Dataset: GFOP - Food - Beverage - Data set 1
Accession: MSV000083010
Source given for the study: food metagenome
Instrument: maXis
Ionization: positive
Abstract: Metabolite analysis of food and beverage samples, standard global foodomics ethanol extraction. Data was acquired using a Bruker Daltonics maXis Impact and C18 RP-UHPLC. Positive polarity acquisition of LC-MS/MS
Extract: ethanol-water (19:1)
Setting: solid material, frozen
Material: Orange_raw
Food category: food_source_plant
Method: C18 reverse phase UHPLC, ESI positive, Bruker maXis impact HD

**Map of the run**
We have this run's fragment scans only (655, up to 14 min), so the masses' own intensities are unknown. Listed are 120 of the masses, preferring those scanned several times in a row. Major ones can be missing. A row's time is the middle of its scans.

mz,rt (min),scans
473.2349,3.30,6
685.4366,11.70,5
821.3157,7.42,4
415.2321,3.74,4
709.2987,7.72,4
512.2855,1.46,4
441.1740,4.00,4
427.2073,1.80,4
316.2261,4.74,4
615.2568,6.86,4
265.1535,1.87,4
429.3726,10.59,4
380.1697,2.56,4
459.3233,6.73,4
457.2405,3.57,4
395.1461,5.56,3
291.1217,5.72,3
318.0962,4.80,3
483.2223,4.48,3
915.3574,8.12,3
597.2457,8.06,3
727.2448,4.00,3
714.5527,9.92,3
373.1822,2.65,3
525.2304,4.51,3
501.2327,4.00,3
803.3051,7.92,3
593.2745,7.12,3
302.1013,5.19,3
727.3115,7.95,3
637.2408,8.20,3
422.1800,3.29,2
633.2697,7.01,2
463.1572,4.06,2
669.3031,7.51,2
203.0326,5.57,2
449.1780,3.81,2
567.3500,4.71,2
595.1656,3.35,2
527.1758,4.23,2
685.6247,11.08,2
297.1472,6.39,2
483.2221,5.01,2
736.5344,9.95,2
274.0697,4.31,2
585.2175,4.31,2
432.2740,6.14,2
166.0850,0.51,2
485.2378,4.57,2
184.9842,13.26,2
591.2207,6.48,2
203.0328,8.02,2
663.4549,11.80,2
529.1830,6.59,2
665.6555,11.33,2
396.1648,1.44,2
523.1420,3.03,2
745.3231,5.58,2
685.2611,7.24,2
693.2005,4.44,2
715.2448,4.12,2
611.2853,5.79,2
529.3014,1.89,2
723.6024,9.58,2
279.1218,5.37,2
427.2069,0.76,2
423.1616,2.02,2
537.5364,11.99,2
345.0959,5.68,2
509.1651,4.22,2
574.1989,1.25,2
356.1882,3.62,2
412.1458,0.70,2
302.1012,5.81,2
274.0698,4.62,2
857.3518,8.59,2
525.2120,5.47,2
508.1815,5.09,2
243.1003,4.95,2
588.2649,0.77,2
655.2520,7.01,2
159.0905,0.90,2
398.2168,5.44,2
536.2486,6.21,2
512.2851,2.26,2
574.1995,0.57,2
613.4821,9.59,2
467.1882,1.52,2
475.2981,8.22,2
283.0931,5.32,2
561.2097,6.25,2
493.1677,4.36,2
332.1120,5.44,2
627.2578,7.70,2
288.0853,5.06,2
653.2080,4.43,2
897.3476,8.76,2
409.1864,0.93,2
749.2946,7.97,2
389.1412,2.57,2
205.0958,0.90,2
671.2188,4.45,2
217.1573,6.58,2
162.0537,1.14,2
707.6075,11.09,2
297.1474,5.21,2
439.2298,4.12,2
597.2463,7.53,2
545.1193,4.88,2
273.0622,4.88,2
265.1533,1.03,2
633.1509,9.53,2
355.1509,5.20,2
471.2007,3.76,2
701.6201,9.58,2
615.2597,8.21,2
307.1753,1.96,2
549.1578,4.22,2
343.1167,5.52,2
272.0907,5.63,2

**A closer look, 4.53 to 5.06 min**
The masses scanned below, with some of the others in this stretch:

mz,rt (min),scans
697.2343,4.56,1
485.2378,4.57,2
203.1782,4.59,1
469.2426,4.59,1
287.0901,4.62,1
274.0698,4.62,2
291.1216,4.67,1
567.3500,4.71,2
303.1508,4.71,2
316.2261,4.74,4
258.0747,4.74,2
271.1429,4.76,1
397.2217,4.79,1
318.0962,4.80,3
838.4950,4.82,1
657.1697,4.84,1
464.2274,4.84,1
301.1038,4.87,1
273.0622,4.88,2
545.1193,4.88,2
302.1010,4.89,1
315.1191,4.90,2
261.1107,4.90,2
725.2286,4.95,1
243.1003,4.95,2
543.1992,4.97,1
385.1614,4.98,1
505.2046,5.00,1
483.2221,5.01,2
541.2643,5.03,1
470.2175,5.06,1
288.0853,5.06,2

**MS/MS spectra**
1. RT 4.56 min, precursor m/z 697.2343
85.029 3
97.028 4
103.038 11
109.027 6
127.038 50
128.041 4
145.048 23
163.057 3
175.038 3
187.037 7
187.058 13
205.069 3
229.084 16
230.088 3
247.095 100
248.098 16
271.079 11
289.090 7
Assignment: Ion formula C32H41O17+; adduct and structure open.
Annotated peaks: 97.028: C5H5O2+; 103.038: C4H7O3+; 109.027: C6H5O2+; 127.038: C6H7O3+; 145.048: C6H9O4+; 187.037: C11H7O3+; 187.058: C8H11O5+; 229.084: C14H13O3+; 247.095: C14H15O4+; 271.079: C12H15O7+; 289.090: C12H17O8+

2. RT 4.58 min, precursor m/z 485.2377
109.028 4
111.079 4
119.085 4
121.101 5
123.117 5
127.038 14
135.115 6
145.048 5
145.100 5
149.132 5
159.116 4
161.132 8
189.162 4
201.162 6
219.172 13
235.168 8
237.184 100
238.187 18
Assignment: Ion formula C24H37O10+; adduct and structure open.
Annotated peaks: 109.028: C6H5O2+; 119.085: C9H11+; 121.101: C9H13+; 123.117: C9H15+; 127.038: C6H7O3+; 135.115: C10H15+; 145.048: C6H9O4+; 145.100: C11H13+; 149.132: C11H17+; 159.116: C12H15+; 161.132: C12H17+; 189.162: C14H21+; 201.162: C15H21+; 219.172: C15H23O+; 235.168: C15H23O2+; 237.184: C15H25O2+

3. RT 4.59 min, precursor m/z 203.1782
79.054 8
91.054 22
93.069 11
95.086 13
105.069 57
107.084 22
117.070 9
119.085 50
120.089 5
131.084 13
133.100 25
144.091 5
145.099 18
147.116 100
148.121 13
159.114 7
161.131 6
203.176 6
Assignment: Ion formula C15H23+; adduct and structure open.
Annotated peaks: 79.054: C6H7+; 91.054: C7H7+; 93.069: C7H9+; 95.086: C7H11+; 105.069: C8H9+; 107.084: C8H11+; 117.070: C9H9+; 119.085: C9H11+; 131.084: C10H11+; 133.100: C10H13+; 147.116: C11H15+; 161.131: C12H17+; 203.176: precursor

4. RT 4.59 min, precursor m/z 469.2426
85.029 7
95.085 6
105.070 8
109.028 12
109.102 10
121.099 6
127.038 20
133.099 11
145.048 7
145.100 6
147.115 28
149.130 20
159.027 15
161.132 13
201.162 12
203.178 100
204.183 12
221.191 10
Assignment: Ion formula C24H37O9+; adduct and structure open.
Annotated peaks: 85.029: C4H5O2+; 95.085: C7H11+; 105.070: C8H9+; 109.028: C6H5O2+; 109.102: C8H13+; 121.099: C9H13+; 127.038: C6H7O3+; 133.099: C10H13+; 145.048: C6H9O4+; 145.100: C11H13+; 147.115: C11H15+; 149.130: C11H17+; 159.027: C6H7O5+; 161.132: C12H17+; 201.162: C15H21+; 203.178: C15H23+

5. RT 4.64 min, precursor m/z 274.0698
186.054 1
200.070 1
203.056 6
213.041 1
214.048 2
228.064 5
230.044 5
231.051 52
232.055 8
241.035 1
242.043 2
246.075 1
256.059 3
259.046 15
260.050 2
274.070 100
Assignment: Likely formula C14H11NO5 ([M+H]+, ion C14H12NO5+).
Annotated peaks: 214.048: C12H8NO3+; 228.064: C13H10NO3+; 230.044: C12H8NO4+; 256.059: C14H10NO4+; 274.070: precursor

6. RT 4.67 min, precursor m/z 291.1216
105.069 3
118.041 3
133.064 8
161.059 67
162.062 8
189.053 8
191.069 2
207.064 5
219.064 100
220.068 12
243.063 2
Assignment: Likely formula C16H18O5 ([M+H]+, ion C16H19O5+). Likely class: Coumarins and derivatives.
Annotated peaks: 133.064: C9H9O+; 161.059: C10H9O2+; 189.053: C11H9O3+; 207.064: C11H11O4+; 219.064: C12H11O4+
Possible structures (probability): Isosibiricin, COc1cc(OC)c2ccc(=O)oc2c1CC(=O)C(C)C as [M+H]+: 0.10; Sibiricin, COc1cc(OC)c2ccc(=O)oc2c1CC1OC1(C)C as [M+H]+: 0.04; Isomexoticin, COc1cc(OC)c2ccc(=O)oc2c1CC(O)C(C)(C)O as [M+H-H2O]+: 0.03; not listed: 0.83

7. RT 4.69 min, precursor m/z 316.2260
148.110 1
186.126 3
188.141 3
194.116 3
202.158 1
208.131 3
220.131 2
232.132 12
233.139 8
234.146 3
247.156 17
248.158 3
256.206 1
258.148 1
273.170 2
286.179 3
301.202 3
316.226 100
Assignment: Ion formula C20H30NO2+; adduct and structure open.
Annotated peaks: 148.110: C10H14N+; 186.126: C13H16N+; 188.141: C13H18N+; 194.116: C11H16NO2+; 202.158: C14H20N+; 208.131: C12H18NO2+; 220.131: C13H18NO2+; 232.132: C14H18NO2+; 234.146: C14H20NO2+; 256.206: C18H26N+; 258.148: C16H20NO2+; 286.179: C18H24NO2+; 316.226: precursor

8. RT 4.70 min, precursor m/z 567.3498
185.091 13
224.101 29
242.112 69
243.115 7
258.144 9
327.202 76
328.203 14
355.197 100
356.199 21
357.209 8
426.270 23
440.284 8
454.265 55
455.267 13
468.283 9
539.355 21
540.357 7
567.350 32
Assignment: Likely formula C27H46N6O7 ([M+H]+, ion C27H47N6O7+).
Annotated peaks: 185.091: C8H13N2O3+; 224.101: C10H14N3O3+; 242.112: C10H16N3O4+; 258.144: C11H20N3O4+; 327.202: C15H27N4O4+; 355.197: C16H27N4O5+; 539.355: C26H47N6O6+; 567.350: precursor
Possible structures for C27H46N6O7 [M+H]+ (probability): Cyclo(glycylleucylvalylleucylprolylseryl), CC(C)CC1N=C(O)C(C(C)C)N=C(O)C(CC(C)C)N=C(O)CN=C(O)C(CO)N=C(O)C2CCCN2C1=O: 0.09; CCC(C)C1NC(=O)CNC(=O)C(CO)NC(=O)C2CCCN2C(=O)C(C(C)CC)NC(=O)C(C(C)C)NC1=O (in silico): 0.06; not listed: 0.85

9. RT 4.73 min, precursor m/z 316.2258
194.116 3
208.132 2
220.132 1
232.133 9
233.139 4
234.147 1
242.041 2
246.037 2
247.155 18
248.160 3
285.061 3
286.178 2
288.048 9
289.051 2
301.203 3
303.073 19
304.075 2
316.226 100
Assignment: Ion formula C20H30NO2+; adduct and structure open.
Annotated peaks: 194.116: C11H16NO2+; 208.132: C12H18NO2+; 220.132: C13H18NO2+; 232.133: C14H18NO2+; 234.147: C14H20NO2+; 286.178: C18H24NO2+; 316.226: precursor

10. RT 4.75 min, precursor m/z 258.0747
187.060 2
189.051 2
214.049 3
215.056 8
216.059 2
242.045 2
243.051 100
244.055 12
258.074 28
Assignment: Likely formula C14H11NO4 ([M+H]+, ion C14H12NO4+).

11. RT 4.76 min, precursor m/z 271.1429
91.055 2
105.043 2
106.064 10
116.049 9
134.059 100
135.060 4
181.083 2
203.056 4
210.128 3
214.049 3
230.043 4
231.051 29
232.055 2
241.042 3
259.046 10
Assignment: Likely formula C16H18N2O2 ([M+H]+, ion C16H19N2O2+). Likely class: Benzene and substituted derivatives.
Annotated peaks: 106.064: C7H8N+; 116.049: C8H6N+; 134.059: C8H8NO+

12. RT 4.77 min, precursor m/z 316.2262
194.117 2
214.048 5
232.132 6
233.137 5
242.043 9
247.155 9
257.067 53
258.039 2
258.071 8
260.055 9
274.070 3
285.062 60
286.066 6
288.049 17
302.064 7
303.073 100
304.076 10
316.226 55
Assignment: Ion formula probably C20H30NO2+. Some main peaks are unassigned, so the spectrum may be mixed.

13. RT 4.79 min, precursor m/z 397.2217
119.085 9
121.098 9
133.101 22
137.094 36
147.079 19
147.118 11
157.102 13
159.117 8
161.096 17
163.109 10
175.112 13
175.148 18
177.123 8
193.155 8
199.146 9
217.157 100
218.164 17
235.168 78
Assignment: Ion formula probably C21H33O7+.
Annotated peaks: 119.085: C9H11+; 133.101: C10H13+; 137.094: C9H13O+; 147.079: C10H11O+; 159.117: C12H15+; 161.096: C11H13O+; 163.109: C11H15O+; 175.148: C13H19+; 199.146: C15H19+; 217.157: C15H21O+; 235.168: C15H23O2+
Possible structures for C21H32O7 [M+H]+ (probability): Isopetasoside, CC(C)=C1CC2(C)C(=CC1=O)CCC(OC1OC(CO)C(O)C(O)C1O)C2C: 0.23; CC(=COC1OC(CO)C(O)C(O)C1O)C1CC2(C)C(=CC1=O)CCCC2C: 0.05; not listed: 0.72

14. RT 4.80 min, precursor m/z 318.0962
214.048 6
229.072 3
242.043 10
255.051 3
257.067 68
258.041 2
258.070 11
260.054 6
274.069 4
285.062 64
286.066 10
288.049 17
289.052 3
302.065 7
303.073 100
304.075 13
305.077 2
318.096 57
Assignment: Likely formula C16H15NO6 ([M+H]+, ion C16H16NO6+). Likely class: Quinolines and derivatives.
Annotated peaks: 214.048: C12H8NO3+; 242.043: C13H8NO4+; 260.054: C13H10NO5+; 274.069: C14H12NO5+; 288.049: C14H10NO6+; 302.065: C15H12NO6+; 318.096: precursor

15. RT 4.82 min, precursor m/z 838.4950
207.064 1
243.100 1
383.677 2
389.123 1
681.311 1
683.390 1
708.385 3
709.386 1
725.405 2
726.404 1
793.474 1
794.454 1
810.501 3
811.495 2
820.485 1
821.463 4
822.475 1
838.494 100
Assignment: Mass differences fit NH3 to 821.463, H2O to 820.485, CO to 810.501, CH3NO to 793.474.

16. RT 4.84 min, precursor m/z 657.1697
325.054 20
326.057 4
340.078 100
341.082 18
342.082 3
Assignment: Elutes with scan 14, and the two masses fit one molecule, C16H15NO6, as [M+H]+ there and [2M+Na]+ here. That would make the ion C32H30N2NaO12+.

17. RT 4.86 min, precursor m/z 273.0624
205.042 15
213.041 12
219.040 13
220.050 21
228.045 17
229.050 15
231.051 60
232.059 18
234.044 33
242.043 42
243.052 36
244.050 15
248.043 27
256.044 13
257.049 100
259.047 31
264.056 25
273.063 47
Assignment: Mass differences fit CH2O to 243.052, C2H2O to 231.051, C2H4O2 to 213.041.

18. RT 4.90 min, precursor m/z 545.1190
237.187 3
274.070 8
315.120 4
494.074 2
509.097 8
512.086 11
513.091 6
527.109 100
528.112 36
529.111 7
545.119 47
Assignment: Formula candidates: C28H21N2O10+, score 0.30. Mass differences fit H2O to 527.109.

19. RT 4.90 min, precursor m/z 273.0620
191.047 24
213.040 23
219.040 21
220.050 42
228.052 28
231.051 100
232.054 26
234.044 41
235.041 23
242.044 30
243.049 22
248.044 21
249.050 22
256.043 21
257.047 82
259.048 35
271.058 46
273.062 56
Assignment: Mass differences fit C2H2O to 231.051, C2H4O2 to 213.040.

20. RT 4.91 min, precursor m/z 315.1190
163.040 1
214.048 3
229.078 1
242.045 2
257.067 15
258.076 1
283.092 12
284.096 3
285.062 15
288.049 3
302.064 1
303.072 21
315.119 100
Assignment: Ion formula probably C16H20NaO5+. This scan alone may not settle the call.

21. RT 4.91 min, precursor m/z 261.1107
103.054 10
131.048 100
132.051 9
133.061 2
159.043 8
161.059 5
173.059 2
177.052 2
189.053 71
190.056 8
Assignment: Likely formula C15H16O4 ([M+H]+, ion C15H17O4+). Likely class: Coumarins and derivatives.
Annotated peaks: 103.054: C8H7+; 131.048: C9H7O+; 159.043: C10H7O2+; 161.059: C10H9O2+; 189.053: C11H9O3+
Possible structures (probability): Meranzin, COc1ccc2ccc(=O)oc2c1CC(O)C(C)(C)O as [M+H-H2O]+: 0.13; Isomeranzin, COc1ccc2ccc(=O)oc2c1CC(=O)C(C)C as [M+H]+: 0.09; Meranzin, COc1ccc2ccc(=O)oc2c1CC1OC1(C)C as [M+H]+: 0.08; not listed: 0.70

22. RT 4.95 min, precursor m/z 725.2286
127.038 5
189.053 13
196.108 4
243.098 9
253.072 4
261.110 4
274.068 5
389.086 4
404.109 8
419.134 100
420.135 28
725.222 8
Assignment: [M+H]+ of C33H40O18; a weak lead is Natsudaidain 3-(4-O-3-hydroxy-3-methylglutaroylglucoside), COc1ccc(-c2oc3c(OC)c(OC)c(OC)c(OC)c3c(=O)c2OC2OC(CO)C(OC(=O)CC(C)(O)CC(=O)O)C(O)C2O)cc1OC or something close to it. Likely class: Flavonoids.
Annotated peaks: 127.038: C6H7O3+; 189.053: C11H9O3+; 243.098: C15H15O3+; 389.086: C19H17O9+; 725.222: precursor
Possible structures for C33H40O18 [M+H]+ (probability): Natsudaidain 3-(4-O-3-hydroxy-3-methylglutaroylglucoside), COc1ccc(-c2oc3c(OC)c(OC)c(OC)c(OC)c3c(=O)c2OC2OC(CO)C(OC(=O)CC(C)(O)CC(=O)O)C(O)C2O)cc1OC: 0.43; COc1ccc(-c2oc3c(OC)c(OC)c(OC)c(OC)c3c(=O)c2OC2OC(COC(=O)CC(C)(O)CC(=O)O)C(O)C(O)C2O)cc1OC: 0.36; not listed: 0.21

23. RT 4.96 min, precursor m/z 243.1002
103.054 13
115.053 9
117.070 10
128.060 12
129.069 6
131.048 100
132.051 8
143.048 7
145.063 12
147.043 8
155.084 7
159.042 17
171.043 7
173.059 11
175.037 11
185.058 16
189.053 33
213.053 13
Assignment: Ion formula C15H15O3+; adduct and structure open. Likely class: Coumarins and derivatives.
Annotated peaks: 103.054: C8H7+; 115.053: C9H7+; 117.070: C9H9+; 129.069: C10H9+; 131.048: C9H7O+; 143.048: C10H7O+; 145.063: C10H9O+; 147.043: C9H7O2+; 155.084: C12H11+; 159.042: C10H7O2+; 171.043: C11H7O2+; 173.059: C11H9O2+; 175.037: C10H7O3+; 185.058: C12H9O2+; 189.053: C11H9O3+; 213.053: C13H9O3+

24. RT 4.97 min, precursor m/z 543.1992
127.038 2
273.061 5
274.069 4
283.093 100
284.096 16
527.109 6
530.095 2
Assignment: Ion formula C30H32NaO8+; adduct and structure open. Another ion of the same compound would help confirm this.
Annotated peaks: 273.061: C11H13O8+

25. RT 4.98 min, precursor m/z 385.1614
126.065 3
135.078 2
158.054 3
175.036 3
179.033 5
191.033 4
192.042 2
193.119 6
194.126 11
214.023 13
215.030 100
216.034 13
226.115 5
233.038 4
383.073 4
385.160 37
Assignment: Likely formula C20H26O6 ([M+Na]+, ion C20H26NaO6+). Likely class: Coumarins and derivatives.
Annotated peaks: 179.033: C9H7O4+; 193.119: C10H18NaO2+; 215.030: C10H8NaO4+; 385.160: precursor
Possible structures for C20H26O6 [M+Na]+ (probability): COc1c(OCC=C(C)CCC(O)C(C)(C)O)ccc2ccc(=O)oc12: 0.15; COc1cc2ccc(=O)oc2cc1OCC=C(C)CCC(O)C(C)(C)O: 0.05; COc1cc2ccc(=O)oc2cc1OCC=C(C)C(O)CCC(C)(C)O: 0.04; not listed: 0.76

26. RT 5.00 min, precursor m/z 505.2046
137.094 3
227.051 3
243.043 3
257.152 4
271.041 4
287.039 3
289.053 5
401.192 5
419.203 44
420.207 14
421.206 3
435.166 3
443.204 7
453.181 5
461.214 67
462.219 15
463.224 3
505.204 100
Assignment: Likely formula C24H34O10 ([M+Na]+, ion C24H34NaO10+). Likely class: Prenol lipids.
Annotated peaks: 227.051: C8H12NaO6+; 443.204: C23H32NaO7+; 461.214: C23H34NaO8+; 505.204: precursor

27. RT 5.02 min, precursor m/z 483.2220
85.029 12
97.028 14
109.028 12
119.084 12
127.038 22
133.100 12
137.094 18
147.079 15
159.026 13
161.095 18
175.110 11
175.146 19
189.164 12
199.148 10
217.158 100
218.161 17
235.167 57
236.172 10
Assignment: Appears at about the same time as scan 26, and together they fit one molecule, C24H34O10, as [M+Na]+ there and [M+H]+ here. So this ion is probably C24H35O10+.
Annotated peaks: 85.029: C4H5O2+; 97.028: C5H5O2+; 109.028: C6H5O2+; 119.084: C9H11+; 127.038: C6H7O3+; 133.100: C10H13+; 137.094: C9H13O+; 147.079: C10H11O+; 159.026: C6H7O5+; 161.095: C11H13O+; 175.110: C12H15O+; 175.146: C13H19+; 199.148: C15H19+; 217.158: C15H21O+; 235.167: C15H23O2+

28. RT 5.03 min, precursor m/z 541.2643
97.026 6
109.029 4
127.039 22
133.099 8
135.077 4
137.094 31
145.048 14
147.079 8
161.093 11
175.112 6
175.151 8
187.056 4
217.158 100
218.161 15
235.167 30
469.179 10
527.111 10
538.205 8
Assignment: Likely formula C27H40O11 ([M+H]+, ion C27H41O11+).
Annotated peaks: 97.026: C5H5O2+; 127.039: C6H7O3+; 137.094: C9H13O+; 145.048: C6H9O4+; 147.079: C10H11O+; 217.158: C15H21O+; 235.167: C15H23O2+
Possible structures for C27H40O11 [M+H]+ (probability): CC1=CC(=O)C2C3C(C(C)(C)OC4OC(COC(=O)CC(C)(O)CC(=O)O)C(O)C(O)C4O)CCC2(C)C13 (in silico): 0.07; CC(C=CC1C(C)=CC(=O)CC1(C)C)=CCOC1OC(COC(=O)CC(C)(O)CC(=O)O)C(O)C(O)C1O (in silico): 0.07; not listed: 0.86

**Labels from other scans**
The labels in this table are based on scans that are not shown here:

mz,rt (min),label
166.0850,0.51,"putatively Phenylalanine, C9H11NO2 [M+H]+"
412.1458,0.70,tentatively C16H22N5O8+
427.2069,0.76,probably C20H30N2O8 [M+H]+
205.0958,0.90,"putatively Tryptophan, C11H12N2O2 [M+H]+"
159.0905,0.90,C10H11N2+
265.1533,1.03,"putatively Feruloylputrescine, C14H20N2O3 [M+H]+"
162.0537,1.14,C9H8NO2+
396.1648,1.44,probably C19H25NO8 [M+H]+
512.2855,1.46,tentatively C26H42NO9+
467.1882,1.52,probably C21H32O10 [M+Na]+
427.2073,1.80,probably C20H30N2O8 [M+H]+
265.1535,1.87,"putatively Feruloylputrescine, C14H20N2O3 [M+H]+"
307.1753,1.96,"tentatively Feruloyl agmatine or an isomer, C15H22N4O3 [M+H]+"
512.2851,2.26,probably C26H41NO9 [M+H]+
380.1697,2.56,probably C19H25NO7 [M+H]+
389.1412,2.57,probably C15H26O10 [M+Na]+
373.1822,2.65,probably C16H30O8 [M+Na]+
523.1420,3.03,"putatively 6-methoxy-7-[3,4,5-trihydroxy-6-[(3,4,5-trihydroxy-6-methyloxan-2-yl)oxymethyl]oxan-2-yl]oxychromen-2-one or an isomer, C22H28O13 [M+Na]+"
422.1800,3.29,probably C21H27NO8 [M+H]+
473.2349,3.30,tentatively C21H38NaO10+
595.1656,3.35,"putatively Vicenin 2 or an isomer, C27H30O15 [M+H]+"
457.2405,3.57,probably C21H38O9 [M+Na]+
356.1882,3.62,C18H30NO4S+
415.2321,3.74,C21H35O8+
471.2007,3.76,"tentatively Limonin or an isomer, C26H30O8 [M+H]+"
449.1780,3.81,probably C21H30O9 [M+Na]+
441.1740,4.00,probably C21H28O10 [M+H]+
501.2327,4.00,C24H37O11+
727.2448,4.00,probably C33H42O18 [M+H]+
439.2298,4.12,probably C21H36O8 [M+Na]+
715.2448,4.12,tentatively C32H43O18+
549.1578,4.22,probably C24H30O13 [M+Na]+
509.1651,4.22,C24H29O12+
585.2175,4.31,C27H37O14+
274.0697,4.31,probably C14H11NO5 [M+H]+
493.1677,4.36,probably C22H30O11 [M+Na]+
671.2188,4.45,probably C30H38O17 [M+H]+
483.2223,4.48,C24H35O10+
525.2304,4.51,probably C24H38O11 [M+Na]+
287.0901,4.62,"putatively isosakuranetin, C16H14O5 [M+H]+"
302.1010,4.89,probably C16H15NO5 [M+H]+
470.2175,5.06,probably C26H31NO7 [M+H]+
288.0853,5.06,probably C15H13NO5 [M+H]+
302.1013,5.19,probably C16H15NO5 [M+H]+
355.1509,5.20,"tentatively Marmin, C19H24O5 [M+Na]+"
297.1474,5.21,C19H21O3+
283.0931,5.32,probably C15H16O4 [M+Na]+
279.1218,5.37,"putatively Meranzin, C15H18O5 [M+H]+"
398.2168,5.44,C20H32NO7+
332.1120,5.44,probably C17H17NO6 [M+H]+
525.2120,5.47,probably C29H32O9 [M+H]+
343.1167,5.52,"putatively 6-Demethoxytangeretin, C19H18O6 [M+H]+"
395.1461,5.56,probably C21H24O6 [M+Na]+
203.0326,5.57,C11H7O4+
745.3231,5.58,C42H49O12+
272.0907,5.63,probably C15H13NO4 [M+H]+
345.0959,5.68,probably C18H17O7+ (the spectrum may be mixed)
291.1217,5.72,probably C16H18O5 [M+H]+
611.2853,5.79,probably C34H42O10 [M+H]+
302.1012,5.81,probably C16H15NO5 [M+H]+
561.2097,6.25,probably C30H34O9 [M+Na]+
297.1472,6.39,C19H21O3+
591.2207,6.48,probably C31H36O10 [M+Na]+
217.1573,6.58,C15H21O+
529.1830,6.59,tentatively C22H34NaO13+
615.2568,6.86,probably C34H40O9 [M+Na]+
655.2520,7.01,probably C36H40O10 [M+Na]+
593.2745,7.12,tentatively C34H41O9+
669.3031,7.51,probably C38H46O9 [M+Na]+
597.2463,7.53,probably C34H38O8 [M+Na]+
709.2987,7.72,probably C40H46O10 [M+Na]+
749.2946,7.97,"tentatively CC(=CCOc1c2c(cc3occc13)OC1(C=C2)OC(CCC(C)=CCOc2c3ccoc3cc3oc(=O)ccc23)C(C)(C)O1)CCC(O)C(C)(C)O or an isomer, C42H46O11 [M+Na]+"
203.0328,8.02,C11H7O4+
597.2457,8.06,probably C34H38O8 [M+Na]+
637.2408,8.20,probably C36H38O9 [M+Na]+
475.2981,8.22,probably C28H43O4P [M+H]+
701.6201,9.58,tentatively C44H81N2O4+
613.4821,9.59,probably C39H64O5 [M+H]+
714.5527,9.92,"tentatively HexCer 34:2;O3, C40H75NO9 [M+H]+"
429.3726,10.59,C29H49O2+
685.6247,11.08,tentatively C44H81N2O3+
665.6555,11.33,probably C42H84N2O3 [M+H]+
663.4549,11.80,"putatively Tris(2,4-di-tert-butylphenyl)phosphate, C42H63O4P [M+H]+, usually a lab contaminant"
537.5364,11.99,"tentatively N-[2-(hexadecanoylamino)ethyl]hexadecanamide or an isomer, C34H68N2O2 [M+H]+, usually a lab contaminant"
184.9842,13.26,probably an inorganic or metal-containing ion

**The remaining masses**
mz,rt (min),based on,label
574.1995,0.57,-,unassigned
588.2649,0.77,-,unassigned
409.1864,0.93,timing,probably [2M+H]+ of the molecule that gives 205.0958 (putatively Tryptophan)
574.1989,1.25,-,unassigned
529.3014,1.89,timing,probably [2M+H]+ of the molecule that gives 265.1535 (putatively Feruloylputrescine)
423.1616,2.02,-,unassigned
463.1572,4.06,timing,probably [M+Na]+ of the molecule that gives 441.1740 (C21H28O10)
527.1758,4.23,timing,probably [M+H]+ of the molecule that gives 549.1578 (C24H30O13)
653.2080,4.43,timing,probably [M+H-H2O]+ of the molecule that gives 671.2188 (C30H38O17)
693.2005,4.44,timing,probably [M+Na]+ of the molecule that gives 671.2188 (C30H38O17)
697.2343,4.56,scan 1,C32H41O17+
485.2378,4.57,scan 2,C24H37O10+
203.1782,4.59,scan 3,C15H23+
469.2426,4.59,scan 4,C24H37O9+
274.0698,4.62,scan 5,probably C14H11NO5 [M+H]+
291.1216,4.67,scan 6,probably C16H18O5 [M+H]+
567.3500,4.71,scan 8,probably C27H46N6O7 [M+H]+
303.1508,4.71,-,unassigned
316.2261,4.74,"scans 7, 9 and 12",C20H30NO2+
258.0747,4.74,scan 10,probably C14H11NO4 [M+H]+
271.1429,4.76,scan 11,probably C16H18N2O2 [M+H]+
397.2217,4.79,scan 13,tentatively C21H33O7+
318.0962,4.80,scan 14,probably C16H15NO6 [M+H]+
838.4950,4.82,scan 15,unassigned
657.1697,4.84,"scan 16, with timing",probably [2M+Na]+ of the molecule that gives 318.0962 (C16H15NO6)
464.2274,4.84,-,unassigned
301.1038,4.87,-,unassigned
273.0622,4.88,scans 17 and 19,unassigned
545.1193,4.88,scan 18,unassigned
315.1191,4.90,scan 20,tentatively C16H20NaO5+
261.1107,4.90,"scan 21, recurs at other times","probably C15H16O4 [M+H]+ (perhaps background, or a peak's tail)"
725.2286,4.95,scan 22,"tentatively Natsudaidain 3-(4-O-3-hydroxy-3-methylglutaroylglucoside) or an isomer, C33H40O18 [M+H]+"
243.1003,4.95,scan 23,C15H15O3+
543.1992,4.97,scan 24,probably C30H32NaO8+
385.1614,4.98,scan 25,probably C20H26O6 [M+Na]+
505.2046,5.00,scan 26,probably C24H34O10 [M+Na]+
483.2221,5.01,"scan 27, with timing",probably [M+H]+ of the molecule that gives 505.2046 (C24H34O10)
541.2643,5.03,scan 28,probably C27H40O11 [M+H]+
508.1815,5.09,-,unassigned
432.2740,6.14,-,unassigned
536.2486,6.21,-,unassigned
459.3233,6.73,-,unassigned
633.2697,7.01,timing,probably [M+H]+ of the molecule that gives 655.2520 (C36H40O10)
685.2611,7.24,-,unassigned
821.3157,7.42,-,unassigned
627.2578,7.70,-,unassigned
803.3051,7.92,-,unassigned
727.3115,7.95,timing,probably [M+H]+ of the molecule that gives 749.2946 (C42H46O11)
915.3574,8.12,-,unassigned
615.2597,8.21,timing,probably [M+H]+ of the molecule that gives 637.2408 (C36H38O9)
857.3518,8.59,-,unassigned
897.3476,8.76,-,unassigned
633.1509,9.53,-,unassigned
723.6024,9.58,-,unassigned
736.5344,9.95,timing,probably [M+Na]+ of the molecule that gives 714.5527 (tentatively HexCer 34:2;O3)
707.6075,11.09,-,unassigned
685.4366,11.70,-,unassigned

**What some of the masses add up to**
- At 0.90 min, 2 masses probably come from one molecule, putatively Tryptophan (C11H12N2O2): 205.0958 [M+H]+ and 409.1864 [2M+H]+.
- At 1.87 min, 2 masses probably come from one molecule, putatively Feruloylputrescine (C14H20N2O3): 265.1535 [M+H]+ and 529.3014 [2M+H]+.
- At 4.00 min, 2 masses probably come from one molecule, C21H28O10: 441.1740 [M+H]+ and 463.1572 [M+Na]+.
- At 4.22 min, 2 masses probably come from one molecule, C24H30O13: 549.1578 [M+Na]+ and 527.1758 [M+H]+.
- At 4.45 min, 3 masses probably come from one molecule, C30H38O17: 671.2188 [M+H]+, 693.2005 [M+Na]+ and 653.2080 [M+H-H2O]+.
- At 4.80 min, 2 masses probably come from one molecule, C16H15NO6: 318.0962 [M+H]+ and 657.1697 [2M+Na]+.
- At 5.00 min, 2 masses probably come from one molecule, C24H34O10: 505.2046 [M+Na]+ and 483.2221 [M+H]+.
- At 7.01 min, 2 masses probably come from one molecule, C36H40O10: 655.2520 [M+Na]+ and 633.2697 [M+H]+.
- At 7.97 min, 2 masses probably come from one molecule, tentatively CC(=CCOc1c2c(cc3occc13)OC1(C=C2)OC(CCC(C)=CCOc2c3ccoc3cc3oc(=O)ccc23)C(C)(C)O1)CCC(O)C(C)(C)O or an isomer (C42H46O11): 749.2946 [M+Na]+ and 727.3115 [M+H]+.
- At 8.20 min, 2 masses probably come from one molecule, C36H38O9: 637.2408 [M+Na]+ and 615.2597 [M+H]+.
- At 9.92 min, 2 masses probably come from one molecule, tentatively HexCer 34:2;O3 (C40H75NO9): 714.5527 [M+H]+ and 736.5344 [M+Na]+.